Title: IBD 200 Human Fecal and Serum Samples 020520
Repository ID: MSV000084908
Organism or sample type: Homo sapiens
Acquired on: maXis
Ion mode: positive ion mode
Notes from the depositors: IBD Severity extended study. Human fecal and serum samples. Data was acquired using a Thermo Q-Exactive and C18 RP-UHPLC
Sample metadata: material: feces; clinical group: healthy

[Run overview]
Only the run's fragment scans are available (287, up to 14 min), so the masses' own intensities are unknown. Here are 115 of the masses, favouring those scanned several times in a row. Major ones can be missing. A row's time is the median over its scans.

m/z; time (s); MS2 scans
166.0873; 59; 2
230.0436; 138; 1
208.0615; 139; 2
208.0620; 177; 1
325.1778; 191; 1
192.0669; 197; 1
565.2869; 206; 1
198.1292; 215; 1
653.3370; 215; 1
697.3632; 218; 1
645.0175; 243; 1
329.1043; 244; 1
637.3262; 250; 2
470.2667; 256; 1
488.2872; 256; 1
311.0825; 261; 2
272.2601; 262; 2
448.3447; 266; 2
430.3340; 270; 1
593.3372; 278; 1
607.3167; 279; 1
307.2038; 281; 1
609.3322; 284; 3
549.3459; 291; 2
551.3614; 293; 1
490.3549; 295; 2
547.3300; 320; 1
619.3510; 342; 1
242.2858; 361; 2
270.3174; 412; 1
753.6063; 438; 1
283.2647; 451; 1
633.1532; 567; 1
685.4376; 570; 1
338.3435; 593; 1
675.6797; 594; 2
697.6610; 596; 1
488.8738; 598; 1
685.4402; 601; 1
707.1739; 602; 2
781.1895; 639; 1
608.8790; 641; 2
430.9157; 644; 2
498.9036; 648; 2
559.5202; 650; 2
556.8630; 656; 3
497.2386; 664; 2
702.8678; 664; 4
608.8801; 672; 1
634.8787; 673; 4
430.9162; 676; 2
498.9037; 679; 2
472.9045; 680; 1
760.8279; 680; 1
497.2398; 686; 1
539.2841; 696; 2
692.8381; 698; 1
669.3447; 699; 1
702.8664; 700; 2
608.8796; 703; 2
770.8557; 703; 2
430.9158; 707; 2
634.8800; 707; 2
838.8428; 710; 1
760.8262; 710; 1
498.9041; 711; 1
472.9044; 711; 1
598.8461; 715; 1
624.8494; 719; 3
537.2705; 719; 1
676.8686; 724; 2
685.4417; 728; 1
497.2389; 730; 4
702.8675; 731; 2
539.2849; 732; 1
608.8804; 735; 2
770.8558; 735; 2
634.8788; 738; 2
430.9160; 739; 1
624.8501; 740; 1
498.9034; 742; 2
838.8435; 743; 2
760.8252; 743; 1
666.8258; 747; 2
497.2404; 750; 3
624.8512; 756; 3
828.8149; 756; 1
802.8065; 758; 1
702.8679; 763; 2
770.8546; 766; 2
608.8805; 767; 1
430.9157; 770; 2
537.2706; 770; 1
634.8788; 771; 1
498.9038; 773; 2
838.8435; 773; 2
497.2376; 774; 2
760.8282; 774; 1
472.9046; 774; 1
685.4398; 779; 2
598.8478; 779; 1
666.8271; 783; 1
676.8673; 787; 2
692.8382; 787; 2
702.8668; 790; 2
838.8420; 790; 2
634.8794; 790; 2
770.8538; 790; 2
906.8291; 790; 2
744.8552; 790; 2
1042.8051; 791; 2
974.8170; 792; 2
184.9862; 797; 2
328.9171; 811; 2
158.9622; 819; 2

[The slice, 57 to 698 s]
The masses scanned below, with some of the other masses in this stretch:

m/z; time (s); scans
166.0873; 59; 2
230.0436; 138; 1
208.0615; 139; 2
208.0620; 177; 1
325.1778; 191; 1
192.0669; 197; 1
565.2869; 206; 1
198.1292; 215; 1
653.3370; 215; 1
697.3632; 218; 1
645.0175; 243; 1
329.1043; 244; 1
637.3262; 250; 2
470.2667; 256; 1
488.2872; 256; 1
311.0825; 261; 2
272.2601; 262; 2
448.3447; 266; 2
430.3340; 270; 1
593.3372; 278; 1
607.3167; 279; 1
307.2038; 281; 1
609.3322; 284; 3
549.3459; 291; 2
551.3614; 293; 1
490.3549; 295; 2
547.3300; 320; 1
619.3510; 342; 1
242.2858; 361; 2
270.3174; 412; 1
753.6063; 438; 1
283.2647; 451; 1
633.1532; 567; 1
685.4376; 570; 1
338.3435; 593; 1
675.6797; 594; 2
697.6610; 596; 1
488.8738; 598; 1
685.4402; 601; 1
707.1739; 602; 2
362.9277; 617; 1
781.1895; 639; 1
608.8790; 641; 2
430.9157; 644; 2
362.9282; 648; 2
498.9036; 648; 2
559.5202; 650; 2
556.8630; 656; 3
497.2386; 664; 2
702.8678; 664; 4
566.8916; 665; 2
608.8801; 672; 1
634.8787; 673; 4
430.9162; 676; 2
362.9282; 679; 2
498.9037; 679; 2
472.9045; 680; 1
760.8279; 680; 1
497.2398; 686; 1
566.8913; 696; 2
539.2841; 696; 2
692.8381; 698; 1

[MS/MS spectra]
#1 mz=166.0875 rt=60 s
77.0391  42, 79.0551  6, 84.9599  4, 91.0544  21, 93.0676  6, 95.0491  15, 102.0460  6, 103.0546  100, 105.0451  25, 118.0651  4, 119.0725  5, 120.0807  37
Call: [M+H]+ of C9H11NO2; a weak lead is Phenylalanine, NC(Cc1ccccc1)C(=O)O or something close to it.
Peak formulas, by exact mass:
  77.0391: C6H5+
  79.0551: C6H7+
  91.0544: C7H7+
  95.0491: C6H7O+
  103.0546: C8H7+
  120.0807: C8H10N+
Structure candidates for C9H11NO2 [M+H]+, most likely first:
  Phenylalanine, NC(Cc1ccccc1)C(=O)O (0.35)
  other (0.65)

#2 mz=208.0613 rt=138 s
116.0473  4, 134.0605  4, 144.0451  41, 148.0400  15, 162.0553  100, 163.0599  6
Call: C10H10NO4+; most likely C10H9NO4 as [M+H]+. No structure assigned.
Peak formulas, by exact mass:
  144.0451: C9H6NO+
  148.0400: C8H6NO2+
  162.0553: C9H8NO2+
Structure candidates for C10H9NO4 [M+H]+, most likely first:
  2-(7-hydroxy-2-oxo-1,3-dihydroindol-3-yl)acetic acid, O=C(O)CC1C(=O)Nc2c(O)cccc21 (0.14)
  2-(6-hydroxy-2-oxo-1,3-dihydroindol-3-yl)acetic acid, O=C(O)CC1C(=O)Nc2cc(O)ccc21 (0.05)
  2-(5-hydroxy-2-oxo-1,3-dihydroindol-3-yl)acetic acid, O=C(O)CC1C(=O)Nc2ccc(O)cc21 (in silico) (0.03)
  other (0.78)

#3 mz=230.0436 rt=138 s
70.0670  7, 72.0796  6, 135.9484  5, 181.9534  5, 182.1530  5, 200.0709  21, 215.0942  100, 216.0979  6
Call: Elutes with scan 2, and the two masses fit one molecule, C10H9NO4, as [M+H]+ there and [M+Na]+ here. So this ion is probably C10H9NNaO4+.

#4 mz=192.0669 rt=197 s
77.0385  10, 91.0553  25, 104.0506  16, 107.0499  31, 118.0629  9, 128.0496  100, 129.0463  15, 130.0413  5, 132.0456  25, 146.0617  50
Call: Probably not a sample metabolite as such: calcium adduct ion, CaC7H12N4+.

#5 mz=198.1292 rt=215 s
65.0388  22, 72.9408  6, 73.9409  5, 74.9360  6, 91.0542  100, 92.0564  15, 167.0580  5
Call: Composition C14H16N+; not identified further.
Peak formulas, by exact mass:
  65.0388: C5H5+
  91.0542: C7H7+

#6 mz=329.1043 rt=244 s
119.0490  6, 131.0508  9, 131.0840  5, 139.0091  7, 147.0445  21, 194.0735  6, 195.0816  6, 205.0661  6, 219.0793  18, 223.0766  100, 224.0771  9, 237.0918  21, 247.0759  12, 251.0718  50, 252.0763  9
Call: C18H17O6+; most likely C18H16O6 as [M+H]+. No structure assigned.
Peak formulas, by exact mass:
  119.0490: C8H7O+
  131.0508: C9H7O+
  131.0840: C10H11+
  147.0445: C9H7O2+
  195.0816: C14H11O+
  205.0661: C15H9O+
  219.0793: C16H11O+
  223.0766: C15H11O2+
  237.0918: C16H13O2+
  247.0759: C17H11O2+
  251.0718: C16H11O3+

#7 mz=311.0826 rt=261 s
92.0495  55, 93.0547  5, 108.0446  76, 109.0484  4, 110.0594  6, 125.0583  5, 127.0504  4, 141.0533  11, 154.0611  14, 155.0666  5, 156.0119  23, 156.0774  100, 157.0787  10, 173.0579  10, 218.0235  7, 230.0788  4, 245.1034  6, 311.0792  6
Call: [M+H]+ of C12H14N4O4S, probably Sulfadimethoxine, COc1cc(NS(=O)(=O)c2ccc(N)cc2)nc(OC)n1.
Peak formulas, by exact mass:
  92.0495: C6H6N+
  108.0446: C6H6NO+
  110.0594: C6H8NO+
  127.0504: C5H7N2O2+
  154.0611: C6H8N3O2+
  156.0119: C6H6NO2S+
  156.0774: C6H10N3O2+
  218.0235: C6H8N3O4S+
  245.1034: C12H13N4O2+
  311.0792: precursor
Structure candidates for C12H14N4O4S [M+H]+, most likely first:
  Sulfadimethoxine, COc1cc(NS(=O)(=O)c2ccc(N)cc2)nc(OC)n1 (0.77)
  sulphamoprine, COc1cc(OC)nc(NS(=O)(=O)c2ccc(N)cc2)n1 (0.09)
  Sulfadoxine, COc1ncnc(NS(=O)(=O)c2ccc(N)cc2)c1OC (0.05)
  other (0.09)

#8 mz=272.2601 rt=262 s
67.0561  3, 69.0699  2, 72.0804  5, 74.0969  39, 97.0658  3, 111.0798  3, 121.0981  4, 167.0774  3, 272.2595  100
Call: Tentative composition C16H34NO2+.
Peak formulas, by exact mass:
  69.0699: C5H9+
  72.0804: C4H10N+
  74.0969: C4H12N+
  97.0658: C6H9O+
  111.0798: C7H11O+
  272.2595: precursor

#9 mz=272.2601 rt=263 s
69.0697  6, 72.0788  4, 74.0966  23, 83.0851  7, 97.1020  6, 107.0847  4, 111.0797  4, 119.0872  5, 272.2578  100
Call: Composition C16H34NO2+; not identified further.
Peak formulas, by exact mass:
  69.0697: C5H9+
  72.0788: C4H10N+
  74.0966: C4H12N+
  83.0851: C6H11+
  97.1020: C7H13+
  107.0847: C8H11+
  111.0797: C7H11O+
  119.0872: C9H11+
  272.2578: precursor

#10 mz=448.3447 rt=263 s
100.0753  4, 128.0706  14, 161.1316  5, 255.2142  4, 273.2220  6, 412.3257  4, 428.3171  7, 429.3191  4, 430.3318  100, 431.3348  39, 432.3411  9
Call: Composition C27H46NO4+; not identified further. Class: Steroids and steroid derivatives.
Peak formulas, by exact mass:
  128.0706: C6H10NO2+
  161.1316: C12H17+
  273.2220: C19H29O+
  430.3318: C27H44NO3+

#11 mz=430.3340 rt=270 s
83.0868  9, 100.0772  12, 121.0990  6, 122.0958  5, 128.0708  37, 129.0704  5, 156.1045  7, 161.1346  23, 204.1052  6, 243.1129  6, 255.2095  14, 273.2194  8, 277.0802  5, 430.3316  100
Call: Composition C27H44NO3+; not identified further.
Peak formulas, by exact mass:
  83.0868: C6H11+
  100.0772: C5H10NO+
  122.0958: C8H12N+
  128.0708: C6H10NO2+
  129.0704: C10H9+
  255.2095: C19H27+
  273.2194: C19H29O+
  430.3316: precursor

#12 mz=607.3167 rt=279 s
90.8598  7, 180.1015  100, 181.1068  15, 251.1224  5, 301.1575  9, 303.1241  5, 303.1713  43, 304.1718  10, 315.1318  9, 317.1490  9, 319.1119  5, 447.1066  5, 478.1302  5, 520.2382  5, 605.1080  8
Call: C33H43N4O7+; most likely C33H42N4O7 as [M+H]+. No structure assigned.
Peak formulas, by exact mass:
  180.1015: C10H14NO2+
  251.1224: C9H19N2O6+
  319.1119: C24H15O+

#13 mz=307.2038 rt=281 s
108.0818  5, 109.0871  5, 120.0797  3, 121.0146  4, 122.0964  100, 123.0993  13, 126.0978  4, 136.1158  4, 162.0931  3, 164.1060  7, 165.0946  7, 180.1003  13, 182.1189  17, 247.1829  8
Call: Tentative composition C17H27N2O3+.
Peak formulas, by exact mass:
  108.0818: C7H10N+
  122.0964: C8H12N+
  164.1060: C10H14NO+
  180.1003: C10H14NO2+
  182.1189: C10H16NO2+
  247.1829: C15H23N2O+

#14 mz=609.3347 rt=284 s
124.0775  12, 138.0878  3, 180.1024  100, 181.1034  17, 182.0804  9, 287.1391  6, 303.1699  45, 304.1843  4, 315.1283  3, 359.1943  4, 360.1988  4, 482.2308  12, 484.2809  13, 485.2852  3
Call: C33H45N4O7+; most likely C33H44N4O7 as [M+H]+. No structure assigned.
Peak formulas, by exact mass:
  180.1024: C10H14NO2+
  182.0804: C9H12NO3+
  287.1391: C16H19N2O3+
  303.1699: C17H23N2O3+

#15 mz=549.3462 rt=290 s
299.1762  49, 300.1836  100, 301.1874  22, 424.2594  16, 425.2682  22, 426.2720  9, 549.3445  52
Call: C32H45N4O4+; most likely C32H44N4O4 as [M+H]+. No structure assigned. This scan alone may not settle the call.
Peak formulas, by exact mass:
  425.2682: C27H37O4+
  549.3445: precursor

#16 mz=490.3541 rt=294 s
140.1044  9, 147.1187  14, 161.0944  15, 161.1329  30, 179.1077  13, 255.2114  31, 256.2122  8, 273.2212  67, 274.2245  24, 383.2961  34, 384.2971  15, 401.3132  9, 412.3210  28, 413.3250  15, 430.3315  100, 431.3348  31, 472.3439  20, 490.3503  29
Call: C29H48NO5+; most likely C29H47NO5 as [M+H]+. No structure assigned. This scan alone may not settle the call.
Peak formulas, by exact mass:
  161.0944: C11H13O+
  161.1329: C12H17+
  179.1077: C11H15O2+
  255.2114: C19H27+
  273.2212: C19H29O+
  383.2961: C26H39O2+
  412.3210: C27H42NO2+
  413.3250: C24H45O5+
  430.3315: C27H44NO3+
  472.3439: C29H46NO4+
  490.3503: precursor
Structure candidates for C29H47NO5 [M+H]+, most likely first:
  CC(=O)OC1CC(CO)CNC12OC1CC3C4CCC5CC(O)CCC5(C)C4CCC3(C)C1C2C (in silico) (0.14)
  other (0.86)

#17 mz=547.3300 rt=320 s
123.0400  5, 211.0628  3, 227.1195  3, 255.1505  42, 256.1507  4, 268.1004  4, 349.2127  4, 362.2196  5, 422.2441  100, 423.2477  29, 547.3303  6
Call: C32H43N4O4+; most likely C32H42N4O4 as [M+H]+. No structure assigned. Class: Tetrapyrroles and derivatives.
Peak formulas, by exact mass:
  255.1505: C16H19N2O+
  547.3303: precursor

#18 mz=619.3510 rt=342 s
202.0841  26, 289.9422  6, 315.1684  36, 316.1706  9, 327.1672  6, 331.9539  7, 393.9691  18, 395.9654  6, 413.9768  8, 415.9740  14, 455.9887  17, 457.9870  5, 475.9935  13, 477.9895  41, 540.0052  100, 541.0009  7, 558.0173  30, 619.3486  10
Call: Tentative composition C33H48N4NaO6+. This scan alone may not settle the call. Much of the strong signal is not assigned to this ion.

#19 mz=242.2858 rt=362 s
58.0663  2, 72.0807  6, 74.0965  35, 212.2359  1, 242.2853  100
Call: Composition C16H36N+; not identified further.
Peak formulas, by exact mass:
  58.0663: C3H8N+
  72.0807: C4H10N+
  74.0965: C4H12N+
  242.2853: precursor

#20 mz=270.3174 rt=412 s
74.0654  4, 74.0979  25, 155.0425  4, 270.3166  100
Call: Tentative composition C18H40N+.
Peak formulas, by exact mass:
  74.0979: C4H12N+
  270.3166: precursor

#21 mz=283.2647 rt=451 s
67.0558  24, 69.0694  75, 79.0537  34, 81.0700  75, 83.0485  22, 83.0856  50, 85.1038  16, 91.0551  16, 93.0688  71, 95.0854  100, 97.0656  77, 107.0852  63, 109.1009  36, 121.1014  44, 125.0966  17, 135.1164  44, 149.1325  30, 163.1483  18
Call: Probably FA 18:1, C18H34O2, as [M+H]+. This scan alone may not settle the call.
Peak formulas, by exact mass:
  67.0558: C5H7+
  69.0694: C5H9+
  79.0537: C6H7+
  81.0700: C6H9+
  83.0485: C5H7O+
  83.0856: C6H11+
  91.0551: C7H7+
  93.0688: C7H9+
  95.0854: C7H11+
  97.0656: C6H9O+
  107.0852: C8H11+
  109.1009: C8H13+
  121.1014: C9H13+
  125.0966: C8H13O+
  135.1164: C10H15+
  149.1325: C11H17+

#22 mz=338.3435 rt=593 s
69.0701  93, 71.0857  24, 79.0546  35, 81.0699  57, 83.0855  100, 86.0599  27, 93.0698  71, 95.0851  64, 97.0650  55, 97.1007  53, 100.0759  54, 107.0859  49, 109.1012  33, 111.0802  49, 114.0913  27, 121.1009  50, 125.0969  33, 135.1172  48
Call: C22H44NO+; most likely C22H43NO as [M+H]+. No structure assigned.
Peak formulas, by exact mass:
  69.0701: C5H9+
  71.0857: C5H11+
  79.0546: C6H7+
  81.0699: C6H9+
  83.0855: C6H11+
  86.0599: C4H8NO+
  93.0698: C7H9+
  95.0851: C7H11+
  97.0650: C6H9O+
  97.1007: C7H13+
  100.0759: C5H10NO+
  107.0859: C8H11+
  109.1012: C8H13+
  111.0802: C7H11O+
  114.0913: C6H12NO+
  121.1009: C9H13+
  125.0969: C8H13O+
  135.1172: C10H15+

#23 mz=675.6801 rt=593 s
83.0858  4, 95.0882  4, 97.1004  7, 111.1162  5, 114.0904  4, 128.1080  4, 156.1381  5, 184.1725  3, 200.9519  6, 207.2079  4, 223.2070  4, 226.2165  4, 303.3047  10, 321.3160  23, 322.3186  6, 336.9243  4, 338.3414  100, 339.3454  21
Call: Comes out with scan 22, and the two masses fit one molecule, C22H43NO, as [M+H]+ there and [2M+H]+ here. So this ion is probably C44H87N2O2+.
Peak formulas, by exact mass:
  83.0858: C6H11+
  97.1004: C7H13+
  111.1162: C8H15+
  156.1381: C9H18NO+
  226.2165: C14H28NO+
  303.3047: C22H39+
  321.3160: C22H41O+
  338.3414: C22H44NO+

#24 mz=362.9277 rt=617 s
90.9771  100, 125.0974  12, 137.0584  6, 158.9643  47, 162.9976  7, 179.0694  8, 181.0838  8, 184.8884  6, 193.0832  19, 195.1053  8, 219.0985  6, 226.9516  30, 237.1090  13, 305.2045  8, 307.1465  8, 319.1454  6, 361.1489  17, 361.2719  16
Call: Reads as salt cluster ion.

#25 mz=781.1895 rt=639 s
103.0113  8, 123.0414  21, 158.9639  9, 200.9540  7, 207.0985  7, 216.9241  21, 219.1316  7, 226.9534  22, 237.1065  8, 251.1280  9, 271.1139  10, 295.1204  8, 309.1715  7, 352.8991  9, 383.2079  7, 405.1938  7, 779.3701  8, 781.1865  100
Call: Reads as siloxane background ion. This scan alone may not settle the call.

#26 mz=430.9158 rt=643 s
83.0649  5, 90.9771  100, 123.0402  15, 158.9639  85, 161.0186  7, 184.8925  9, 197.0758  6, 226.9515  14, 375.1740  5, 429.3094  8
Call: Reads as salt cluster ion.

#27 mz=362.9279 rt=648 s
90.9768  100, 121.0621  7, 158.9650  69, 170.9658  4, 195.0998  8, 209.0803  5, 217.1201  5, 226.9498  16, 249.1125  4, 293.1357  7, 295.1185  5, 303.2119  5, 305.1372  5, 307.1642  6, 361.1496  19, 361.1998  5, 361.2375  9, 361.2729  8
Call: Reads as salt cluster ion.

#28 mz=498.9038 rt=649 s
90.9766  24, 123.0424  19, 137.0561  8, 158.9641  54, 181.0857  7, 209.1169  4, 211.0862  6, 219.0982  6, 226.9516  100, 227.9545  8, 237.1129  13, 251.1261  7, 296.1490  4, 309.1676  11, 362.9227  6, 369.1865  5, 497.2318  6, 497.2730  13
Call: Reads as salt cluster ion.

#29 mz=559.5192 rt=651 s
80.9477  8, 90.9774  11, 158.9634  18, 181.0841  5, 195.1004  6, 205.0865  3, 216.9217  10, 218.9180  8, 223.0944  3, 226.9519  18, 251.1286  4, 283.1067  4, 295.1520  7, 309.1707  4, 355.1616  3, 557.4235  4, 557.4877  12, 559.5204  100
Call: Reads as inorganic or metal-containing ion. This scan alone may not settle the call.

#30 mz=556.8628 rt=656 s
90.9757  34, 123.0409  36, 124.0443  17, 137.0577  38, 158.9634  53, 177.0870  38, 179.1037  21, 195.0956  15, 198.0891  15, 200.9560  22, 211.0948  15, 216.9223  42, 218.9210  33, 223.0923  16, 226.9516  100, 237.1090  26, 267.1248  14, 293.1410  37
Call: Reads as inorganic or metal-containing ion. This scan alone may not settle the call.

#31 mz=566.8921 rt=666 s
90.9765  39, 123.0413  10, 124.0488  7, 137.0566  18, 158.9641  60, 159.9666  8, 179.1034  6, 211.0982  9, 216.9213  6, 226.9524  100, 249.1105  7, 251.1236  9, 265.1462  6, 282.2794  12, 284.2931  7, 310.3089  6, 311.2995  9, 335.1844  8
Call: Reads as salt cluster ion. This scan alone may not settle the call.

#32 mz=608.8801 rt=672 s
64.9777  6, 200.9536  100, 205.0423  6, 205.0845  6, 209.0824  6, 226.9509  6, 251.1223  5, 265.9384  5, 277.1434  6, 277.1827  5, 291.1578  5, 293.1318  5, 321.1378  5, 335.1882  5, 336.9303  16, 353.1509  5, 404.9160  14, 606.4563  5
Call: Reads as inorganic or metal-containing ion. This scan alone may not settle the call.

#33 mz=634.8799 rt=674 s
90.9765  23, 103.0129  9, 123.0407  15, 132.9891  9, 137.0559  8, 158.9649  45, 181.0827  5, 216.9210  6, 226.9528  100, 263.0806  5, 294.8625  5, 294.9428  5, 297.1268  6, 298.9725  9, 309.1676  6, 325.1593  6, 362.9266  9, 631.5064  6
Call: Reads as salt cluster ion. This scan alone may not settle the call.

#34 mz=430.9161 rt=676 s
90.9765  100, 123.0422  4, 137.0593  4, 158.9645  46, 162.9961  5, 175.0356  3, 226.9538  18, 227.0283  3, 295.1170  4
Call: Reads as salt cluster ion.

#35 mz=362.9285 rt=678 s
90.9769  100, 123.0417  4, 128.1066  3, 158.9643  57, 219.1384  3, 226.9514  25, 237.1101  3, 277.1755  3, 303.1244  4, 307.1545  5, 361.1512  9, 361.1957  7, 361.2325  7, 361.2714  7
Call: Reads as salt cluster ion.

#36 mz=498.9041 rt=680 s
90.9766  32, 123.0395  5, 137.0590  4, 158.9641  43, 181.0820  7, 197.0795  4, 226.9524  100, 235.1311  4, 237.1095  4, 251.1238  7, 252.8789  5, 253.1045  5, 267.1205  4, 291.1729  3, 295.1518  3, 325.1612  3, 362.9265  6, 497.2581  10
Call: Reads as salt cluster ion.

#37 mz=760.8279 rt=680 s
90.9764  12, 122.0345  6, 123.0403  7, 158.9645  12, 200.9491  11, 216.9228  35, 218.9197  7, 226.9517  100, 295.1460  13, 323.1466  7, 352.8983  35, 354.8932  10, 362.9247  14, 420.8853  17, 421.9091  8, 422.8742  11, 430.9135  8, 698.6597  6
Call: Probably not a sample metabolite as such: salt cluster ion, C10H10O20ClNa12+.

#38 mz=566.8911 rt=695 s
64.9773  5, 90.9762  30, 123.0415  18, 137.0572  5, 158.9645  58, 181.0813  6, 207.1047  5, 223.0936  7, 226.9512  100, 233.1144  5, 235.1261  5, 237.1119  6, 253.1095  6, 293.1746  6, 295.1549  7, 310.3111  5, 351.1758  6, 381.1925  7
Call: Reads as salt cluster ion.

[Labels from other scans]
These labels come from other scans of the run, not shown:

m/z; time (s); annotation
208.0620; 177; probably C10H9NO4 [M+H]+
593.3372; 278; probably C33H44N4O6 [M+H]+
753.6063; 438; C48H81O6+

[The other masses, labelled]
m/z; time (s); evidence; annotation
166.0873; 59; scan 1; tentatively Phenylalanine or an isomer, C9H11NO2 [M+H]+
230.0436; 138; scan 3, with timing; probably [M+Na]+ of the molecule that gives 208.0615 (C10H9NO4)
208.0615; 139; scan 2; probably C10H9NO4 [M+H]+
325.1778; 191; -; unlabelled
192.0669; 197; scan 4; probably a calcium adduct ion
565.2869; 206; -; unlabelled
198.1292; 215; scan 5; C14H16N+
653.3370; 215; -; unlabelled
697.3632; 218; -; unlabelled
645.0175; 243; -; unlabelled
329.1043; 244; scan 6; probably C18H16O6 [M+H]+
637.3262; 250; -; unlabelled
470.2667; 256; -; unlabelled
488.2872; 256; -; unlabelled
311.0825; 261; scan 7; likely Sulfadimethoxine, C12H14N4O4S [M+H]+, often an added standard
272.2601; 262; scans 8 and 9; tentatively C16H34NO2+
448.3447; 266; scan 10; C27H46NO4+
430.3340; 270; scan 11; C27H44NO3+
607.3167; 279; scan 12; probably C33H42N4O7 [M+H]+
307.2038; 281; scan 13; tentatively C17H27N2O3+
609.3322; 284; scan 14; probably C33H44N4O7 [M+H]+
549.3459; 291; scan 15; probably C32H44N4O4 [M+H]+
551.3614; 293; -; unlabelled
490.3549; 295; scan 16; probably C29H47NO5 [M+H]+
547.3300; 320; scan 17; probably C32H42N4O4 [M+H]+
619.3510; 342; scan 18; tentatively C33H48N4NaO6+ (the spectrum may be mixed)
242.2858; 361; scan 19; C16H36N+
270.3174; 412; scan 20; tentatively C18H40N+
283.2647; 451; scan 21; likely FA 18:1, C18H34O2 [M+H]+
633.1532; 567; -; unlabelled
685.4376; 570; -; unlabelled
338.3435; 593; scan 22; probably C22H43NO [M+H]+
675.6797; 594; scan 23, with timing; probably [2M+H]+ of the molecule that gives 338.3435 (C22H43NO)
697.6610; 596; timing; probably [2M+Na]+ of the molecule that gives 338.3435 (C22H43NO)
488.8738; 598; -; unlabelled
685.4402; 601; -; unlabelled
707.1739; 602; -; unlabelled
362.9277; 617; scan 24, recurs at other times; probably a salt cluster ion (perhaps background, or a peak's tail)
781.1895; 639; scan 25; probably a siloxane background ion
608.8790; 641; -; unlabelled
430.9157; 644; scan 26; probably a salt cluster ion
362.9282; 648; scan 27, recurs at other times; probably a salt cluster ion (perhaps background, or a peak's tail)
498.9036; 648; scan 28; probably a salt cluster ion
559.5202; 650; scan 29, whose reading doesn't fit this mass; unlabelled
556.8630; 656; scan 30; probably an inorganic or metal-containing ion
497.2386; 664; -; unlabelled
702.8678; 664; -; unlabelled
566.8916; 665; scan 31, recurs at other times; probably a salt cluster ion (perhaps background, or a peak's tail)
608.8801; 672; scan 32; probably an inorganic or metal-containing ion
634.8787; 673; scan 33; probably a salt cluster ion
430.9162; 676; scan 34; probably a salt cluster ion
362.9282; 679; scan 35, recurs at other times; probably a salt cluster ion (perhaps background, or a peak's tail)
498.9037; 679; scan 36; probably a salt cluster ion
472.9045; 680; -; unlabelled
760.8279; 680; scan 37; probably a salt cluster ion
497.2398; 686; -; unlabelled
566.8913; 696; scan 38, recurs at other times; probably a salt cluster ion (perhaps background, or a peak's tail)
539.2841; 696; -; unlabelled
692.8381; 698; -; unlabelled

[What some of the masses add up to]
- At 139 s, 2 masses probably come from one molecule, C10H9NO4: 208.0615 [M+H]+ and 230.0436 [M+Na]+.
- At 593 s, 3 masses probably come from one molecule, C22H43NO: 338.3435 [M+H]+, 675.6797 [2M+H]+ and 697.6610 [2M+Na]+.